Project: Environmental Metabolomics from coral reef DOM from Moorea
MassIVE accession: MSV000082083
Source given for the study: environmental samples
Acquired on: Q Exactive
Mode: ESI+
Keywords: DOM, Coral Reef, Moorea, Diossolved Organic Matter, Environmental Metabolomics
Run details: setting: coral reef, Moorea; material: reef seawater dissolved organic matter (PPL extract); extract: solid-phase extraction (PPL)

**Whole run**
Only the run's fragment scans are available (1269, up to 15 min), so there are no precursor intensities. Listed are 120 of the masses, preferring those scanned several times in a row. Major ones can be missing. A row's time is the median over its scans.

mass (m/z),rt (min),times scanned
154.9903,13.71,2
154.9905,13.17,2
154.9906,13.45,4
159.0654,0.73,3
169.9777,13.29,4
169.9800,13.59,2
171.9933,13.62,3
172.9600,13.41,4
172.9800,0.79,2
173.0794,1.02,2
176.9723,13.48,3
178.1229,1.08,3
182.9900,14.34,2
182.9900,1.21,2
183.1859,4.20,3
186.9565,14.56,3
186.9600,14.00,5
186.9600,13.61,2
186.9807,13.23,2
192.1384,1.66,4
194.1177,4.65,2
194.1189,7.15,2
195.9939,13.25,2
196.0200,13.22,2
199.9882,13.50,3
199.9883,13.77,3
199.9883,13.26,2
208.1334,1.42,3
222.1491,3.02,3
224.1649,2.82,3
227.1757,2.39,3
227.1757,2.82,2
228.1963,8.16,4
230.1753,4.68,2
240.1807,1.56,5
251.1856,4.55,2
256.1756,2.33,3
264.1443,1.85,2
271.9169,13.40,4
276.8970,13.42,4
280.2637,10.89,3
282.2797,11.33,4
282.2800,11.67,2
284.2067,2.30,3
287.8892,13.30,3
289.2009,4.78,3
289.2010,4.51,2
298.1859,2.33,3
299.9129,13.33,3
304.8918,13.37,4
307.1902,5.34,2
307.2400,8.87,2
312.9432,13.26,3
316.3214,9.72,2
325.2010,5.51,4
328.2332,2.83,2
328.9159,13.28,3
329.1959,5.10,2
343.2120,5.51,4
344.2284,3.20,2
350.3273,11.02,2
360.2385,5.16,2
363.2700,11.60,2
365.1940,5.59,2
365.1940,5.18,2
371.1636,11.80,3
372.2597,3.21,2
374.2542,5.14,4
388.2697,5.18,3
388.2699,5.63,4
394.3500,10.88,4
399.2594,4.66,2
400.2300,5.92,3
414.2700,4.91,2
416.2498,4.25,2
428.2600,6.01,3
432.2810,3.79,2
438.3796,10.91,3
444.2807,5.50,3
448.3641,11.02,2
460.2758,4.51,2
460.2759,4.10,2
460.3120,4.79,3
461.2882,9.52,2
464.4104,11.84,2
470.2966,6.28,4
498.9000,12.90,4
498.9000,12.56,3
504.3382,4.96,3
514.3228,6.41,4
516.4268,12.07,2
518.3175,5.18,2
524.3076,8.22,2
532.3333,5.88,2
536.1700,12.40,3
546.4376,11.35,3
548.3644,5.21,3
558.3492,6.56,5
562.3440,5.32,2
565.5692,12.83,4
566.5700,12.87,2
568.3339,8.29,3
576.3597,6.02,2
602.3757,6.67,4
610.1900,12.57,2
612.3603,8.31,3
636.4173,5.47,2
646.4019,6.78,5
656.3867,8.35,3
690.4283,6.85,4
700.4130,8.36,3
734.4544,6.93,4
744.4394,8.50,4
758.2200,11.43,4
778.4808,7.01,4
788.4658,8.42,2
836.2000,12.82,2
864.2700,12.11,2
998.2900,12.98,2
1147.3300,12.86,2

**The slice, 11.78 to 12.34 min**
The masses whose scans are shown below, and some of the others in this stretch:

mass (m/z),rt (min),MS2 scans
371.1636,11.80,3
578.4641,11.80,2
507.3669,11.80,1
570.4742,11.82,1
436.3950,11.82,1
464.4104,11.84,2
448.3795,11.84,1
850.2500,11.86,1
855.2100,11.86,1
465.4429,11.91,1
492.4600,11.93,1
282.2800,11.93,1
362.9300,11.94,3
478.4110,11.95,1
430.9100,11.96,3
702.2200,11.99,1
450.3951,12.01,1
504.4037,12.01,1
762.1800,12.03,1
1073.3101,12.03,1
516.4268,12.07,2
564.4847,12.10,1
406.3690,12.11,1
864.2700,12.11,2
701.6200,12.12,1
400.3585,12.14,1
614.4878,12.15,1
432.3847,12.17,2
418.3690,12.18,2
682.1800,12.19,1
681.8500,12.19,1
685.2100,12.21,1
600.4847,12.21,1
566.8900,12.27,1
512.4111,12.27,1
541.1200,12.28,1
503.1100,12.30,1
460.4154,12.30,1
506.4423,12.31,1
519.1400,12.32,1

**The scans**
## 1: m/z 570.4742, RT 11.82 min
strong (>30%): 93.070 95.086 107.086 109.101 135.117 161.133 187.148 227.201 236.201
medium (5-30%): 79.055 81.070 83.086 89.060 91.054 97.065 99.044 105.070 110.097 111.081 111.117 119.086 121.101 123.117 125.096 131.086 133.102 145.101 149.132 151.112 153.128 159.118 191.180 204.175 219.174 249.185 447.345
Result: Tentative formulas, best first: C33H64NO6+ 0.87. Assuming C33H64NO6+: peaks explained: 249.185 C16H25O2+, 236.201 C15H26NO+, 227.201 C14H27O2+, 219.174 C15H23O+, 204.175 C14H22N+, 191.180 C14H23+, 187.148 C14H19+, 161.133 C12H17+, 159.118 C12H15+, 153.128 C10H17O+, 151.112 C10H15O+, 149.132 C11H17+, 145.101 C11H13+, 135.117 C10H15+, 133.102 C10H13+, 131.086 C10H11+, 125.096 C8H13O+, 123.117 C9H15+, 121.101 C9H13+, 119.086 C9H11+, 111.117 C8H15+, 111.081 C7H11O+, 109.101 C8H13+, 107.086 C8H11+, 105.070 C8H9+, 99.044 C5H7O2+, 97.065 C6H9O+, 95.086 C7H11+, 93.070 C7H9+, 91.054 C7H7+, 83.086 C6H11+, 81.070 C6H9+, 79.055 C6H7+.

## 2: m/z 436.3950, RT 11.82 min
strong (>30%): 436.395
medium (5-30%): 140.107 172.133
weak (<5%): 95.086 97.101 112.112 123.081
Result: Low-mass fragments fit 172.133 C9H18NO2+, 140.107 C8H14NO+, 112.112 C7H14N+, 97.101 C7H13+, 95.086 C7H11+.

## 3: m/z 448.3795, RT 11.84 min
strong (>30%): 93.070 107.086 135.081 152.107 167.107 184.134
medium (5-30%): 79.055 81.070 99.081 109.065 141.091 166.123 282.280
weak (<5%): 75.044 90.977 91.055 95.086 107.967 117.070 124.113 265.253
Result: Best ion formula, uncertain: C28H50NO3+.
Peaks: 282.280 = C18H36NO+; 184.134 = C10H18NO2+; 167.107 = C10H15O2+; 166.123 = C10H16NO+; 152.107 = C9H14NO+; 141.091 = C8H13O2+; 135.081 = C9H11O+; 124.113 = C8H14N+; 109.065 = C7H9O+; 107.086 = C8H11+; 99.081 = C6H11O+; 95.086 = C7H11+; 93.070 = C7H9+; 81.070 = C6H9+; 79.055 = C6H7+; 75.044 = C3H7O2+

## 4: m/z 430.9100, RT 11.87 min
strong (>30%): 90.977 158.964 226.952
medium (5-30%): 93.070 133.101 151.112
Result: Reads as salt cluster ion.

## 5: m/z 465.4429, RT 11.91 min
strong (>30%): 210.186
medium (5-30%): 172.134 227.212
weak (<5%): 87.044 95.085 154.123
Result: The ion is C29H57N2O2+.
Peaks: 227.212 = C13H27N2O+; 210.186 = C13H24NO+; 172.134 = C9H18NO2+; 154.123 = C9H16NO+; 87.044 = C4H7O2+

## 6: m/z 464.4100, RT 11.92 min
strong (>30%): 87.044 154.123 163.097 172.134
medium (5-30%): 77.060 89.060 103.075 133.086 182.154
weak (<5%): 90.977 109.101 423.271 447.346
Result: C29H54NO3+; most likely C29H53NO3 as [M+H]+. No structure assigned.
Peaks: 182.154 = C11H20NO+; 172.134 = C9H18NO2+; 154.123 = C9H16NO+; 103.075 = C5H11O2+; 87.044 = C4H7O2+; 77.060 = C3H9O2+

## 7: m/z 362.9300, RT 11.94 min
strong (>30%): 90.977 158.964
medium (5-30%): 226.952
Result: Reads as salt cluster ion.

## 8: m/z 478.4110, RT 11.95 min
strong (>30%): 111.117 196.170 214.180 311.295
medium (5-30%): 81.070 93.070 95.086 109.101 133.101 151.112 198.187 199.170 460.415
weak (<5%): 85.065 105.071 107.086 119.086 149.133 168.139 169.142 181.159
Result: The ion is C26H56NO6+. Likely class: Fatty Acyls.
Peaks: 214.180 = C12H24NO2+; 199.170 = C12H23O2+; 196.170 = C12H22NO+; 181.159 = C12H21O+; 168.139 = C10H18NO+; 151.112 = C10H15O+; 133.101 = C10H13+; 111.117 = C8H15+; 109.101 = C8H13+; 107.086 = C8H11+; 95.086 = C7H11+; 93.070 = C7H9+; 81.070 = C6H9+

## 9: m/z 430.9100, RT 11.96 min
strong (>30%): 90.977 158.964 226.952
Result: Reads as salt cluster ion.

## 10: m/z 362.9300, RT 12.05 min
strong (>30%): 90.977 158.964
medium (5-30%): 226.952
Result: Reads as salt cluster ion.

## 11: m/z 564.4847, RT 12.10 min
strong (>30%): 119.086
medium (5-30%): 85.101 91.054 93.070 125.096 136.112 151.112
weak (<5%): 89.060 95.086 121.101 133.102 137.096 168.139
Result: Tentative formulas, best first: C31H66NO7+ 0.65. If right, neutral C31H62O7, [M+NH4]+. Assuming C31H66NO7+: peaks explained: 168.139 C10H18NO+, 151.112 C10H15O+, 137.096 C9H13O+, 133.102 C10H13+, 125.096 C8H13O+, 119.086 C9H11+, 93.070 C7H9+, 91.054 C7H7+, 85.101 C6H13+.

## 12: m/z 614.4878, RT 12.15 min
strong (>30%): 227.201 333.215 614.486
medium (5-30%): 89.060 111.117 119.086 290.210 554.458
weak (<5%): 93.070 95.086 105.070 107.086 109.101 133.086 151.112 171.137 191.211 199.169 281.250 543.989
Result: Low-mass fragments fit 133.086 C6H13O3+, 119.086 C9H11+, 111.117 C8H15+, 109.101 C8H13+, 95.086 C7H11+, 93.070 C7H9+, 89.060 C4H9O2+.

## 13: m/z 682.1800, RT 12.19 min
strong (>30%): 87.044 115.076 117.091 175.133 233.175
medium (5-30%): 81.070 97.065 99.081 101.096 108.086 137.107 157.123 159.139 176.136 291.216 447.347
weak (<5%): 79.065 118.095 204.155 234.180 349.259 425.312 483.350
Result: Low-mass fragments fit 159.139 C9H19O2+, 157.123 C9H17O2+, 137.107 C8H13N2+, 117.091 C6H13O2+, 115.076 C6H11O2+, 101.096 C6H13O+, 99.081 C6H11O+, 97.065 C6H9O+, 87.044 C4H7O2+, 81.070 C6H9+. Tentative formulas, best first: C21H36N3O22+ 0.11; C33H32NO15+ 0.10.

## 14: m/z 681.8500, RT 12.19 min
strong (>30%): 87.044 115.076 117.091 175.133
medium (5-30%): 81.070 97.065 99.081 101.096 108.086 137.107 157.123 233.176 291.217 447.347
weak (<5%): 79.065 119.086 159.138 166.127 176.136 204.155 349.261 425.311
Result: Low-mass fragments fit 157.123 C9H17O2+, 117.091 C6H13O2+, 115.076 C6H11O2+, 101.096 C6H13O+, 99.081 C6H11O+, 97.065 C6H9O+, 87.044 C4H7O2+, 81.070 C6H9+.

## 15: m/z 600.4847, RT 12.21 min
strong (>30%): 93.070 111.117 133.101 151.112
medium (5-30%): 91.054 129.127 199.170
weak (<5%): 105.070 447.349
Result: Tentative formulas, best first: C34H66NO7+ 0.90. Assuming C34H66NO7+: fragment formulas: 199.170 C12H23O2+, 151.112 C10H15O+, 133.101 C10H13+, 129.127 C8H17O+, 111.117 C8H15+, 105.070 C8H9+, 93.070 C7H9+, 91.054 C7H7+.

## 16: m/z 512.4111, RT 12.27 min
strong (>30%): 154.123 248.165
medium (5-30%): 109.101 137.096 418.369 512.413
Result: The ion is C33H54NO3+.
Peaks: 512.413 = C33H54NO3+ (precursor); 418.369 = C27H48NO2+ (loss of C6H6O); 248.165 = C15H22NO2+; 154.123 = C9H16NO+; 137.096 = C9H13O+; 109.101 = C8H13+

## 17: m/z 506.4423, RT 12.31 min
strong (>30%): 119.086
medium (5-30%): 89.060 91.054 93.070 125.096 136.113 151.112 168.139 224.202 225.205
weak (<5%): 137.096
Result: Ion C28H60NO6+; neutral C28H56O6, RDBE 1; structure open.
Peaks: 224.202 = C14H26NO+; 168.139 = C10H18NO+; 151.112 = C10H15O+; 137.096 = C9H13O+; 125.096 = C8H13O+; 119.086 = C9H11+; 93.070 = C7H9+; 91.054 = C7H7+

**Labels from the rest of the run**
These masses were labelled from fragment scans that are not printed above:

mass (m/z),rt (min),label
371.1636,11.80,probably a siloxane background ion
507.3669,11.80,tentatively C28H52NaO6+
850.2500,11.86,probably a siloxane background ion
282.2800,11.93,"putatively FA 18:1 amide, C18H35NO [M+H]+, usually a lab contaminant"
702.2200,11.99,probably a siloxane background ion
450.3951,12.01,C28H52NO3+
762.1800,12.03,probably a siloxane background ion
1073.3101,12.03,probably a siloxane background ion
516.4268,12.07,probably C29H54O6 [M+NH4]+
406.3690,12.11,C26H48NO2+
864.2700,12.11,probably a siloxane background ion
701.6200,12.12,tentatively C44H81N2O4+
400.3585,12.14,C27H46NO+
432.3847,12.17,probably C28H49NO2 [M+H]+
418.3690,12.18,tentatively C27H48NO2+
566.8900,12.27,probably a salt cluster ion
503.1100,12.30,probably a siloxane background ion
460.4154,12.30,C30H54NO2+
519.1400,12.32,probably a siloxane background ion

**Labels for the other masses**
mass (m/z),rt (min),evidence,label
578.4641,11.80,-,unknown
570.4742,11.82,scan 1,unknown
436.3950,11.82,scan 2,unknown
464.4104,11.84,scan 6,probably C29H53NO3 [M+H]+
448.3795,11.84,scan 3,tentatively C28H50NO3+
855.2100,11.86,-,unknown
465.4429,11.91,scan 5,C29H57N2O2+
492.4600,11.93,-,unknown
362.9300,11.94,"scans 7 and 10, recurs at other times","probably a salt cluster ion (perhaps background, or a peak's tail)"
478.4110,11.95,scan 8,C26H56NO6+
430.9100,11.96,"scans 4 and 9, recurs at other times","probably a salt cluster ion (perhaps background, or a peak's tail)"
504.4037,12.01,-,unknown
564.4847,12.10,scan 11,unknown
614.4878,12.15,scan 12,unknown
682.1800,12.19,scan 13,unknown
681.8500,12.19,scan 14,unknown
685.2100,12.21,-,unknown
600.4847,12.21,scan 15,unknown
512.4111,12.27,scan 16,C33H54NO3+
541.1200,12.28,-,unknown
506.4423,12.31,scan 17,C28H60NO6+